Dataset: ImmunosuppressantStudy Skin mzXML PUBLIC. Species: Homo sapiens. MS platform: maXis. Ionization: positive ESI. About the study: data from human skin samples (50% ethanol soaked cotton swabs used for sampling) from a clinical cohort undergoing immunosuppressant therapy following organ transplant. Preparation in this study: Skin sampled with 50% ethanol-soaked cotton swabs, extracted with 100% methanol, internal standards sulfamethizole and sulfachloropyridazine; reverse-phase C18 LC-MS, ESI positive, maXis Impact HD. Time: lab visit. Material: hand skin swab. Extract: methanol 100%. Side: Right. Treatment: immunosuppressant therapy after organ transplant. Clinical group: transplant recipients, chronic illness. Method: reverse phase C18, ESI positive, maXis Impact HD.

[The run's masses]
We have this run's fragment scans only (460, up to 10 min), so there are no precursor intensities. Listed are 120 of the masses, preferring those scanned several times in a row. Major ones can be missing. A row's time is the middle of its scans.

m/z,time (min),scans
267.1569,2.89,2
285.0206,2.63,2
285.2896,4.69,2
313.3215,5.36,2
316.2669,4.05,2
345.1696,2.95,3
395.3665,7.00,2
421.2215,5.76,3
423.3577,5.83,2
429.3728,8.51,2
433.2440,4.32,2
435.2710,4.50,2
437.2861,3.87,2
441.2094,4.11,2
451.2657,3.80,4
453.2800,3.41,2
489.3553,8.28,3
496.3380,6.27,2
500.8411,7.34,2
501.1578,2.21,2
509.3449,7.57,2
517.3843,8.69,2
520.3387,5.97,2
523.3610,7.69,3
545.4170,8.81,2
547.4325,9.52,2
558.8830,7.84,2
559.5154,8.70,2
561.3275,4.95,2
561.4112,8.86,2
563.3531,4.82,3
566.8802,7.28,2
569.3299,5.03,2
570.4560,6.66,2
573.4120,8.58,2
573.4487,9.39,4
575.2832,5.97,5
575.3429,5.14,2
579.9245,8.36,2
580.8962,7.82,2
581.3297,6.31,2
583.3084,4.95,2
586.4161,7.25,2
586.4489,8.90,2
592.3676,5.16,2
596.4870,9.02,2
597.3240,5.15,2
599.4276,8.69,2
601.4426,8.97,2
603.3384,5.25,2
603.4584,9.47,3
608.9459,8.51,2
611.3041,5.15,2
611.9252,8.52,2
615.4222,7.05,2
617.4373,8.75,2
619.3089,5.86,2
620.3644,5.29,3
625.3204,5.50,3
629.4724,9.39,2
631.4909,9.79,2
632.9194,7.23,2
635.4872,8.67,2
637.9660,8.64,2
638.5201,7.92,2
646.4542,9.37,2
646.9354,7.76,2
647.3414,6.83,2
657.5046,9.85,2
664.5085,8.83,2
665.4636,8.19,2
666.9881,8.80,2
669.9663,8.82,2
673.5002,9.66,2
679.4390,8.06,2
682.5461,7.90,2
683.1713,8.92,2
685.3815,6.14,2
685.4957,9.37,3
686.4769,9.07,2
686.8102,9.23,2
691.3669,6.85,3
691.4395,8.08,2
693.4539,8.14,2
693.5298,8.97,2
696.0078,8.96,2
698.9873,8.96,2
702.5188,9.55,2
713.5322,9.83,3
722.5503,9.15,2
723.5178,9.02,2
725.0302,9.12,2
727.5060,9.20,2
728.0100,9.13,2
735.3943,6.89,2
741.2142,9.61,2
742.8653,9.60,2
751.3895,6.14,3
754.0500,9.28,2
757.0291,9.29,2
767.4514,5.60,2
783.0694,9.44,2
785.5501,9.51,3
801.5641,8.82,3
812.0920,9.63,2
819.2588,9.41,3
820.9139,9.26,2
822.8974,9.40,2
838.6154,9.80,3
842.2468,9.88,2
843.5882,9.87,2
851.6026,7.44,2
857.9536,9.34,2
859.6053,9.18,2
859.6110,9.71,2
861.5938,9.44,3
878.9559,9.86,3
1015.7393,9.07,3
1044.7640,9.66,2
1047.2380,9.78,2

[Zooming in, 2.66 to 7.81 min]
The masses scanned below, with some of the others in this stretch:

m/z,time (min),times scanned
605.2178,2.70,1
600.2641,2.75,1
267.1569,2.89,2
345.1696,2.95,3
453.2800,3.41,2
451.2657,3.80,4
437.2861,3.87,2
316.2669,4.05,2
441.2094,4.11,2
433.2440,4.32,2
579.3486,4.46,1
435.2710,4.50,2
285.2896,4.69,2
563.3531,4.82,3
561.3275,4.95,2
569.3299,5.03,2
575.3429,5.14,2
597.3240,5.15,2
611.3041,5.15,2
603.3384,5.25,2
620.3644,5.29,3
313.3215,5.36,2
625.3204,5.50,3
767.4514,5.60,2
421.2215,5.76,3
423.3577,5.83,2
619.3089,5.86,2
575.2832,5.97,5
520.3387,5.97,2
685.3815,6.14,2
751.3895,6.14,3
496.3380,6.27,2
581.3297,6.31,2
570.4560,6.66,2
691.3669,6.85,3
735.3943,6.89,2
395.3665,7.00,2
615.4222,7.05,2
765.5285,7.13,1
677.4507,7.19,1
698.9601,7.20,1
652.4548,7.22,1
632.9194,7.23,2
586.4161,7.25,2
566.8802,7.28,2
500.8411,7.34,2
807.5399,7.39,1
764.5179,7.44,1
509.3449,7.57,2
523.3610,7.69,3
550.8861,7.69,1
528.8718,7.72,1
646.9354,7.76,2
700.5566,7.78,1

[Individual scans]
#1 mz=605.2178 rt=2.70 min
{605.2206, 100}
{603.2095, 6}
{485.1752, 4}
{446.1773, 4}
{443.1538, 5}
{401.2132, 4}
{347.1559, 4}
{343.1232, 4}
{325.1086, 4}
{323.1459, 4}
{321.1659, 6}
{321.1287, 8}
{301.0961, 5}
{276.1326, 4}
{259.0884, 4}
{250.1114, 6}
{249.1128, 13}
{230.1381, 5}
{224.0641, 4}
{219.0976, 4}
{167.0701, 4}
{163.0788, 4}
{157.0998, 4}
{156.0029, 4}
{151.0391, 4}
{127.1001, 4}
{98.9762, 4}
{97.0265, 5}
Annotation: [M+Na]+ of C28H38O13; a weak lead is Lyoniresinol 9'-glucoside, COc1cc(C2c3c(cc(OC)c(O)c3OC)CC(CO)C2COC2OC(CO)C(O)C(O)C2O)cc(OC)c1O or something close to it.

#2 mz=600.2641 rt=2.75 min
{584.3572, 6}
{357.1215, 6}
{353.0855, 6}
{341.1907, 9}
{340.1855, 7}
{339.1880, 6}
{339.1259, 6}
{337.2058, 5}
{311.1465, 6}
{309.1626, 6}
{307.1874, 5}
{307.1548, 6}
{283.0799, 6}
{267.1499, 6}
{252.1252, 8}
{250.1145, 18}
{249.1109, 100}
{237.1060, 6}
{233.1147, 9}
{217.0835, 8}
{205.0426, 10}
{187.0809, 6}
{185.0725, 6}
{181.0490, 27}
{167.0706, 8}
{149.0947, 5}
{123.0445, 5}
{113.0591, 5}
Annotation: Appears at about the same time as scan 1, and together they fit one molecule, C28H38O13, as [M+Na]+ there and [M+NH4]+ here. Likely Lyoniresinol 9'-glucoside, COc1cc(C2c3c(cc(OC)c(O)c3OC)CC(CO)C2COC2OC(CO)C(O)C(O)C2O)cc(OC)c1O or a close isomer (C28H38O13, [M+NH4]+). Estimated probability 0.74. Class: Lignan glycosides.
Ranked candidates for C28H38O13 [M+NH4]+:
  COc1cc(C2c3c(cc(OC)c(OC)c3O)CC(CO)C2COC2OC(CO)C(O)C(O)C2O)cc(OC)c1O 0.19
  Lyoniresinol 9'-glucoside, COc1cc(C2c3c(cc(OC)c(O)c3OC)CC(CO)C2COC2OC(CO)C(O)C(O)C2O)cc(OC)c1O 0.19
  COc1cc(C2c3c(cc(OC)c(OC)c3O)CC(COC3OC(CO)C(O)C(O)C3O)C2CO)cc(O)c1OC 0.05
  COc1cc(C2c3cc(OC)c(O)c(OC)c3CC(CO)C2COC2OC(CO)C(O)C(O)C2O)cc(OC)c1O 0.04
  Lyoniresinol 9-glucoside, COc1cc(C2c3c(cc(OC)c(O)c3OC)CC(COC3OC(CO)C(O)C(O)C3O)C2CO)cc(OC)c1O 0.04
  not listed 0.49
Fragment ions:
  353.0855 = C16H17O9+
  341.1907 = C25H25O+
  309.1626 = C24H21+
  307.1548 = C17H23O5+
  283.0799 = C13H15O7+
  249.1109 = C14H17O4+
  181.0490 = C9H9O4+
  167.0706 = C9H11O3+
  123.0445 = C7H7O2+
  113.0591 = C6H9O2+

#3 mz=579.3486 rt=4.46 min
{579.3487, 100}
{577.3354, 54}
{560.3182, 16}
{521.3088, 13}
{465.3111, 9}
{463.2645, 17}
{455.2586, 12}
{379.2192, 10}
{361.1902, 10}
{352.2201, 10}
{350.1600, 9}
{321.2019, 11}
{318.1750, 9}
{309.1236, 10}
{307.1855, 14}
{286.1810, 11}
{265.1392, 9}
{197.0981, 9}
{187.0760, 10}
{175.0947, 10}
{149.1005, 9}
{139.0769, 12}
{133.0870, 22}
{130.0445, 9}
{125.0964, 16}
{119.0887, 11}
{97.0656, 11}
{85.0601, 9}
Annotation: Fragments with one fitting formula: 133.0870 C6H13O3+, 97.0656 C6H9O+. Often a marker: 133.0870 (polyethylene glycol unit); isomers are possible.

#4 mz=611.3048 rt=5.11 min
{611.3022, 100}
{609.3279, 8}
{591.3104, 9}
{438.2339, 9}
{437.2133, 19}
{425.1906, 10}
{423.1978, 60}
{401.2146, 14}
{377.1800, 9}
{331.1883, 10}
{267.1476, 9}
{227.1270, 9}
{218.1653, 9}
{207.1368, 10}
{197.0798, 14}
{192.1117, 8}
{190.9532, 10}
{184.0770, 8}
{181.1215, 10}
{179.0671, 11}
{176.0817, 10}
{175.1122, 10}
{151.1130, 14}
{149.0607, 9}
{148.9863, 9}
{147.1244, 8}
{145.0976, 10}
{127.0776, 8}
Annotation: Best ion formula, uncertain: C29H48NaO12+.
Fragment ions:
  611.3022 = C29H48NaO12+ precursor
  437.2133 = C21H34NaO8+
  423.1978 = C20H32NaO8+
  331.1883 = C18H28NaO4+
  227.1270 = C12H19O4+
  197.0798 = C10H13O4+
  181.1215 = C11H17O2+
  179.0671 = C8H12NaO3+
  175.1122 = C12H15O+
  149.0607 = C9H9O2+

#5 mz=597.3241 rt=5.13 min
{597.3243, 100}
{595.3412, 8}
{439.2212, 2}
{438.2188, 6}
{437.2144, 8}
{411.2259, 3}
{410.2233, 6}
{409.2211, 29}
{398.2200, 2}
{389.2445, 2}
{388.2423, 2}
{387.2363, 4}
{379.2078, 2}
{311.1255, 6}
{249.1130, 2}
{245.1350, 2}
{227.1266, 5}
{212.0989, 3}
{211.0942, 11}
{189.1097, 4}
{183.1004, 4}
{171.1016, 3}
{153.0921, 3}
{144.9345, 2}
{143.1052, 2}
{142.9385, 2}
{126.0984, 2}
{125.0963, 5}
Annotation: Best ion formula, uncertain: C29H50NaO11+.
Fragment ions:
  597.3243 = C29H50NaO11+ precursor
  437.2144 = C21H34NaO8+
  379.2078 = C19H32NaO6+
  249.1130 = C14H17O4+
  245.1350 = C10H22NaO5+
  211.0942 = C9H16NaO4+
  183.1004 = C8H16NaO3+
  171.1016 = C9H15O3+
  153.0921 = C9H13O2+
  125.0963 = C8H13O+

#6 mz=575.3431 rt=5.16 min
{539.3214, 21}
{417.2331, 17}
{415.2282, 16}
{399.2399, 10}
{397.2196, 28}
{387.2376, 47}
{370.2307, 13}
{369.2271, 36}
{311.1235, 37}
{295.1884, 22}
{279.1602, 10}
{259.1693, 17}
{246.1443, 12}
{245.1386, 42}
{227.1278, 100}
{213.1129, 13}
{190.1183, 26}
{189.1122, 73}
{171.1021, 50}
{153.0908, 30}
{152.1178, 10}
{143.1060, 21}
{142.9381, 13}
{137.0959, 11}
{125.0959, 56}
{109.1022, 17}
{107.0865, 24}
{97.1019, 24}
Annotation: Best ion formula, uncertain: C29H51O11+.
Fragment ions:
  539.3214 = C29H47O9+
  417.2331 = C17H37O11+
  399.2399 = C21H35O7+
  397.2196 = C21H33O7+
  387.2376 = C20H35O7+
  369.2271 = C20H33O6+
  279.1602 = C16H23O4+
  259.1693 = C17H23O2+
  245.1386 = C12H21O5+
  227.1278 = C12H19O4+
  213.1129 = C11H17O4+
  189.1122 = C9H17O4+
  171.1021 = C9H15O3+
  153.0908 = C9H13O2+
  143.1060 = C8H15O2+
  137.0959 = C9H13O+
  125.0959 = C8H13O+
  109.1022 = C8H13+
  107.0865 = C8H11+
  97.1019 = C7H13+

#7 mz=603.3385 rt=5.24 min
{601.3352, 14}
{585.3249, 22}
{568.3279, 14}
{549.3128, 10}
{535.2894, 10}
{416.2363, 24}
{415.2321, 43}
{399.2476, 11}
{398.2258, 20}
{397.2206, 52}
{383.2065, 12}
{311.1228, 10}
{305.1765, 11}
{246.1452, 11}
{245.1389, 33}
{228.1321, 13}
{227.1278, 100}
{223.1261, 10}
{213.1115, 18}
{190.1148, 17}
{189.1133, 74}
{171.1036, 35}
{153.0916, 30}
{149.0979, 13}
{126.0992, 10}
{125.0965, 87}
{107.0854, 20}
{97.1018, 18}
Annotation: Best ion formula, uncertain: C30H51O12+.
Fragment ions:
  585.3249 = C30H49O11+
  568.3279 = C30H48O10+•
  535.2894 = C29H43O9+
  415.2321 = C21H35O8+
  397.2206 = C21H33O7+
  383.2065 = C20H31O7+
  305.1765 = C18H25O4+
  245.1389 = C12H21O5+
  227.1278 = C12H19O4+
  213.1115 = C11H17O4+
  189.1133 = C9H17O4+
  153.0916 = C9H13O2+
  125.0965 = C8H13O+
  107.0854 = C8H11+
  97.1018 = C7H13+

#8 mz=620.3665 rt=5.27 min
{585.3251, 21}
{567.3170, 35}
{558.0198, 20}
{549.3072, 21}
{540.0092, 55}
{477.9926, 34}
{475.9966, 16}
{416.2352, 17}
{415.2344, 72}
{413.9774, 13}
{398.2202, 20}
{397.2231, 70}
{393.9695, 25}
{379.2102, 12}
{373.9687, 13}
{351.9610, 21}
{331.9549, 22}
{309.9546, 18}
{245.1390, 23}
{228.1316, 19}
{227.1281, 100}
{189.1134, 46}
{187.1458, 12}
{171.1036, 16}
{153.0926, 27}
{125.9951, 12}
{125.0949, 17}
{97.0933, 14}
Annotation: Best ion formula, uncertain: C30H54NO12+.
Fragment ions:
  585.3251 = C30H49O11+
  567.3170 = C30H47O10+
  549.3072 = C30H45O9+
  415.2344 = C21H35O8+
  397.2231 = C21H33O7+
  245.1390 = C12H21O5+
  227.1281 = C12H19O4+
  189.1134 = C9H17O4+
  171.1036 = C12H13N+•

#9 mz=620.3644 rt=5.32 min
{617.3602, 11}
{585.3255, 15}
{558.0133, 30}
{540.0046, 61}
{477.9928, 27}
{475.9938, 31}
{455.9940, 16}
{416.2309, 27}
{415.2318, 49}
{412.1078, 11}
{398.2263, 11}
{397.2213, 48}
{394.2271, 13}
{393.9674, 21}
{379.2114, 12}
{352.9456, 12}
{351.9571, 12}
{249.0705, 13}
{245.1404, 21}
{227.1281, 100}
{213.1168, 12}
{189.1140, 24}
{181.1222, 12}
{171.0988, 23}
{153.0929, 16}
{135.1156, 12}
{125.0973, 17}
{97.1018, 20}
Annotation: Ion formula C30H54NO12+; adduct and structure open.

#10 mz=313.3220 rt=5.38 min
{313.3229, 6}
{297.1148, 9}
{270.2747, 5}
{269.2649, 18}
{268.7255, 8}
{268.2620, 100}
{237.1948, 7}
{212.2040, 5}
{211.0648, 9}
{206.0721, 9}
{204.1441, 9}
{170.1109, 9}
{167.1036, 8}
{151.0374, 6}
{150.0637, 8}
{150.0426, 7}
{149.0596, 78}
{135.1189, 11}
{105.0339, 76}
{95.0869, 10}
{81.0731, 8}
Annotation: [M+H]+ of C19H40N2O; a weak lead is N-[3-(dimethylamino)propyl]tetradecanamide, CCCCCCCCCCCCCC(=O)NCCCN(C)C or something close to it.

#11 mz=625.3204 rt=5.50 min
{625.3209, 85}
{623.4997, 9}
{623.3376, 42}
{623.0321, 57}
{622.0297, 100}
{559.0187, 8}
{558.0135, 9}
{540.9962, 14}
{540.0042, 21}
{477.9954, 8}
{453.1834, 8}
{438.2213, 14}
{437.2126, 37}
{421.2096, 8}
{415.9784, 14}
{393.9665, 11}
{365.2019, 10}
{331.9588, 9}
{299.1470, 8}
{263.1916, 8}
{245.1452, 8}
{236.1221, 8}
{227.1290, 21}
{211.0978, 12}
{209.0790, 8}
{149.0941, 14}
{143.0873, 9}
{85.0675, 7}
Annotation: Best ion formula, uncertain: C30H50NaO12+. A better scan would help confirm this. Much of the strong signal is not assigned to this ion.

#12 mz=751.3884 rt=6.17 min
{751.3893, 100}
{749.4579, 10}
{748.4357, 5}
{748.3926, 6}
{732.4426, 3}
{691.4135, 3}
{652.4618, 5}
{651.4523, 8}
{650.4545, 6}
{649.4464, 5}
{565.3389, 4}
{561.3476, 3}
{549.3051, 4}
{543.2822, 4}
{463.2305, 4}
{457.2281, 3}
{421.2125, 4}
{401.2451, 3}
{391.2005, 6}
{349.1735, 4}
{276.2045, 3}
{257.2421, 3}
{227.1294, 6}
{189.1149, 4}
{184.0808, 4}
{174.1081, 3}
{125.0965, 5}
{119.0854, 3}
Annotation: Fragments with one fitting formula: 125.0965 C8H13O+, 119.0854 C9H11+.

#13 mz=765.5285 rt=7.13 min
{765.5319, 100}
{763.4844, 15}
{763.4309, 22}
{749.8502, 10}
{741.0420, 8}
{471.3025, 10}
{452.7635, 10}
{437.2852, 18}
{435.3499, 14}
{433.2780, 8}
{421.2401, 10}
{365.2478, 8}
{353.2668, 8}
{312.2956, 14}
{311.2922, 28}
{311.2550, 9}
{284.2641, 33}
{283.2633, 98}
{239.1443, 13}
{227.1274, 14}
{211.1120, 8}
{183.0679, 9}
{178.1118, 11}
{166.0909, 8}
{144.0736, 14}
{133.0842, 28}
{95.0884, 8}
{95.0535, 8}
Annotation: Best ion formula, uncertain: C38H78NaO13+. Another ion of the same compound would help confirm this.

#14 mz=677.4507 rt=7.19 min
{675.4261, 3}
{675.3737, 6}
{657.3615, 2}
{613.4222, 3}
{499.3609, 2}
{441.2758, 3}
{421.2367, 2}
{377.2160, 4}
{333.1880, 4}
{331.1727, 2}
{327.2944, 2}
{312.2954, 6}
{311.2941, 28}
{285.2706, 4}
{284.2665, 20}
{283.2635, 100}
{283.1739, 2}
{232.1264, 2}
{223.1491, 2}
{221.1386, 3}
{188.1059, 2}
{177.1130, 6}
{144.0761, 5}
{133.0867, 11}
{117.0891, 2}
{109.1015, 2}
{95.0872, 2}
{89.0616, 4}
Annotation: Best ion formula, uncertain: C35H65O12+. A better scan would help confirm this. Estimated probability 0.67.
Ranked candidates for C35H64O12 [M+H]+:
  CCCCCCCCCCCCCCCCCC(=O)OCCOCCOCCOCCOCCOCCOC(=O)CCC(=O)C(=O)O 0.06
  OCCOCCOCCOCCOCCOCCOCCOCCOCCOCCOCCCCCCCCCOc1ccccc1 0.04
  not listed 0.90
Fragment ions:
  377.2160 = C18H33O8+
  311.2941 = C20H39O2+
  283.2635 = C18H35O2+
  177.1130 = C8H17O4+
  133.0867 = C6H13O3+

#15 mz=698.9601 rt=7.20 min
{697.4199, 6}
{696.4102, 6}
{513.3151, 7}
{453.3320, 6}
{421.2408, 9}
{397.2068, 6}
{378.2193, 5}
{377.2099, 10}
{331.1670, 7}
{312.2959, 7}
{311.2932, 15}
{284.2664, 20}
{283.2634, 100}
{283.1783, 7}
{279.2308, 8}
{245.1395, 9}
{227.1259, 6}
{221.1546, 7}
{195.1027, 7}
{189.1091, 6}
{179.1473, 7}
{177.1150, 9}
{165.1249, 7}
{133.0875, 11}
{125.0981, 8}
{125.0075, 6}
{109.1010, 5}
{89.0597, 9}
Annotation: Fragments with one fitting formula: 109.1010 C8H13+, 89.0597 C4H9O2+.

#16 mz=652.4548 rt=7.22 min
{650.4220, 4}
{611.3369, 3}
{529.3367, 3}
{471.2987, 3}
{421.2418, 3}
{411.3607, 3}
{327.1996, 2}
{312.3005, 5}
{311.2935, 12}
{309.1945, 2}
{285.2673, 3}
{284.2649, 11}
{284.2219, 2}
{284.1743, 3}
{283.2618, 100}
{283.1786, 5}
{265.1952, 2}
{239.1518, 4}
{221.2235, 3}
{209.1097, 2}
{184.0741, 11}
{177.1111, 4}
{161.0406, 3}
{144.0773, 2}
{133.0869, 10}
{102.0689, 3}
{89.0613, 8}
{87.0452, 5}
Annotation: Tentative formulas, best first: C33H67NO9P+, score 0.24; C40H62NO6+, score 0.08. Fragments with one fitting formula: 133.0869 C6H13O3+.

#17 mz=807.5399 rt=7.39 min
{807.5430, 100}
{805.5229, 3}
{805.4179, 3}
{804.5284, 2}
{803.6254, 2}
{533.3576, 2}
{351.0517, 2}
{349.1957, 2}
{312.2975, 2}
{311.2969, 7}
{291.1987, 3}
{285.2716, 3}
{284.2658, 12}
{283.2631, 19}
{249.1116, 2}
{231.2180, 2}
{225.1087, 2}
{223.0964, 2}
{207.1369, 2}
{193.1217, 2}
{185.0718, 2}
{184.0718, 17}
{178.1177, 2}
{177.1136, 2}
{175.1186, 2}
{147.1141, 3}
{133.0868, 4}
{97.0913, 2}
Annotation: Fragments with one fitting formula: 133.0868 C6H13O3+. Often a marker: 133.0868 (polyethylene glycol unit); isomers are possible.

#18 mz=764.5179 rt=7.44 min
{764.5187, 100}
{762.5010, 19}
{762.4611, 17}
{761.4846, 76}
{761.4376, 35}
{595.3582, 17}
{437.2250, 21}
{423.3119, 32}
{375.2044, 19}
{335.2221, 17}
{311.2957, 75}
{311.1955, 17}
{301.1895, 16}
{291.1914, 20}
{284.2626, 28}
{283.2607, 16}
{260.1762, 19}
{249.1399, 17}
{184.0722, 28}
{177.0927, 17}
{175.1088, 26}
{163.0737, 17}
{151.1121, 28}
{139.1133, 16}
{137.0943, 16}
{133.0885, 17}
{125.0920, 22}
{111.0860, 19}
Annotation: Fragments with one fitting formula: 151.1121 C10H15O+.

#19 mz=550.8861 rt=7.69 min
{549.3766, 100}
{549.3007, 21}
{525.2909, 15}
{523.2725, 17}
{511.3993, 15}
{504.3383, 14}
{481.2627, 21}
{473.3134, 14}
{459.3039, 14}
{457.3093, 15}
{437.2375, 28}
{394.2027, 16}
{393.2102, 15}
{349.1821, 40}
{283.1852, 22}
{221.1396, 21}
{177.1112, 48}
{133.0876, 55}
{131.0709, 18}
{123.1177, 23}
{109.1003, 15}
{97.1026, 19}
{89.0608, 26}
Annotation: Fragments with one fitting formula: 131.0709 C6H11O3+, 123.1177 C9H15+, 89.0608 C4H9O2+. Often a marker: 89.0608 (polyethylene glycol unit); isomers are possible.

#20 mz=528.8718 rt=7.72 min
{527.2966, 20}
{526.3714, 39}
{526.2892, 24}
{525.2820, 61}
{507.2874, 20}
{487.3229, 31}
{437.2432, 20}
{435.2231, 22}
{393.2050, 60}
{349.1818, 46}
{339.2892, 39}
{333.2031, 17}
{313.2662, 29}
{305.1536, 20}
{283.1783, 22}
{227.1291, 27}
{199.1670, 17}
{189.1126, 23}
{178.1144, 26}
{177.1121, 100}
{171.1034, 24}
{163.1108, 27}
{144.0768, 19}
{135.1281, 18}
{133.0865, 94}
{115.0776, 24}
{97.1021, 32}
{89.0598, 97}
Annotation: Fragments with one fitting formula: 133.0865 C6H13O3+, 97.1021 C7H13+, 89.0598 C4H9O2+. Often a marker: 133.0865 (polyethylene glycol unit), 89.0598 (polyethylene glycol unit); isomers are possible.

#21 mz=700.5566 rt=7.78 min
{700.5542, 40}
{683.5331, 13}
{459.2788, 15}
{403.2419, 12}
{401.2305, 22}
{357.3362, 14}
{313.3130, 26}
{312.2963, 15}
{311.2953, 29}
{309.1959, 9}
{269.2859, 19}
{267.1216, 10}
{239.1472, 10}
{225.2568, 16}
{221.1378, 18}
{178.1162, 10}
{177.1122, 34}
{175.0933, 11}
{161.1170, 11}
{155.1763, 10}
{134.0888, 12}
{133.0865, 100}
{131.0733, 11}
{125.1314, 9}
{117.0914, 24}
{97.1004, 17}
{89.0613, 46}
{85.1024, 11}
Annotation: C36H78NO11+; most likely C36H74O11 as [M+NH4]+. No structure assigned. Estimated probability 0.74. Class: Organooxygen compounds.
Ranked candidates for C36H74O11 [M+NH4]+:
  CCCCCCCCCCCCCCCCOCCOCCOCCOCCOCCOCCOCCOCCOCCOCCO 0.43
  CCCCCCCCOCCOCCOCCOCCOCCOCCOCCOCCOCCOCCOCCCCCCCC 0.10
  not listed 0.47
Fragment ions:
  700.5542 = C36H78NO11+ precursor
  683.5331 = C36H75O11+
  459.2788 = C20H43O11+
  357.3362 = C22H45O3+
  311.2953 = C20H39O2+
  267.1216 = C14H19O5+
  225.2568 = C16H33+
  221.1378 = C10H21O5+
  177.1122 = C8H17O4+
  161.1170 = C8H17O3+
  133.0865 = C6H13O3+
  117.0914 = C6H13O2+
  97.1004 = C7H13+

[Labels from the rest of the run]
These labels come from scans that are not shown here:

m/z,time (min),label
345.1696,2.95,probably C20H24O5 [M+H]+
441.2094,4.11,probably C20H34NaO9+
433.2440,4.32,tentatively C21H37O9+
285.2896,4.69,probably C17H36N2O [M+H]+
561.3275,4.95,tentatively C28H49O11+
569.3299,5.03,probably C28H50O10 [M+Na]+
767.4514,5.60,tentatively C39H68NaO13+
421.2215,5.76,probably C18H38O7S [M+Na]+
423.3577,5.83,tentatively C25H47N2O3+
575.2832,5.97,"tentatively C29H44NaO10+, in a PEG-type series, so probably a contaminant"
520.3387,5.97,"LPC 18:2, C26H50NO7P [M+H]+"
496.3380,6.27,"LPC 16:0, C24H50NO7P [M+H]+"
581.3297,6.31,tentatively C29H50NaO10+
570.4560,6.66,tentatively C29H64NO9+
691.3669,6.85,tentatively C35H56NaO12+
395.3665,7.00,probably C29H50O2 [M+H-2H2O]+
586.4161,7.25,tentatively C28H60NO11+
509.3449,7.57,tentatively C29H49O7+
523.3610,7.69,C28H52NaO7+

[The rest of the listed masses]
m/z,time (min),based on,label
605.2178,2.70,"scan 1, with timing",probably [M+Na]+ of the molecule that gives 600.2641 (likely Lyoniresinol 9'-glucoside or an isomer)
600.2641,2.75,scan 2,"likely Lyoniresinol 9'-glucoside or an isomer, C28H38O13 [M+NH4]+"
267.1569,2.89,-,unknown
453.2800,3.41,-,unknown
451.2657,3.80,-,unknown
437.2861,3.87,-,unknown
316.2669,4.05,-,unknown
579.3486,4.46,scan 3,unknown
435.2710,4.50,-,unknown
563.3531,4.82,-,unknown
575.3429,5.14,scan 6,tentatively C29H51O11+
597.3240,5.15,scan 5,tentatively C29H50NaO11+
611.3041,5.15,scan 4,tentatively C29H48NaO12+
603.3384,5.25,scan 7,tentatively C30H51O12+
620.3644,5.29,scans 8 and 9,tentatively C30H54NO12+
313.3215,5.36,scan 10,"tentatively N-[3-(dimethylamino)propyl]tetradecanamide or an isomer, C19H40N2O [M+H]+, usually a lab contaminant"
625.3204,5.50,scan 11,tentatively C30H50NaO12+ (the spectrum may be mixed)
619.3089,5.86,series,"probably an ethoxylated polymer, in a series with steps of C2H4O"
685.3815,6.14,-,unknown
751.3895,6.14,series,"probably an ethoxylated polymer, in a series with steps of C2H4O"
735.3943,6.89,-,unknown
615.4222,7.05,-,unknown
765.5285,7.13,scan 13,tentatively C38H78NaO13+
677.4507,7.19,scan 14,tentatively C35H65O12+
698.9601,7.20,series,"probably an ethoxylated polymer, in a series with steps of C2H4O"
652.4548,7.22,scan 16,unknown
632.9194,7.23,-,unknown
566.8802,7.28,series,"probably an ethoxylated polymer, in a series with steps of C2H4O"
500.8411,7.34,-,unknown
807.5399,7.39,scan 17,unknown
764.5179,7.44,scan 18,unknown
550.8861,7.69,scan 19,unknown
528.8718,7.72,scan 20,unknown
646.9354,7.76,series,"probably an ethoxylated polymer, in a series with steps of C2H4O"
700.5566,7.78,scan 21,probably C36H74O11 [M+NH4]+

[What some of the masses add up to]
- At 2.75 min, 2 masses probably come from one molecule, likely Lyoniresinol 9'-glucoside or an isomer (C28H38O13): 600.2641 [M+NH4]+ and 605.2178 [M+Na]+.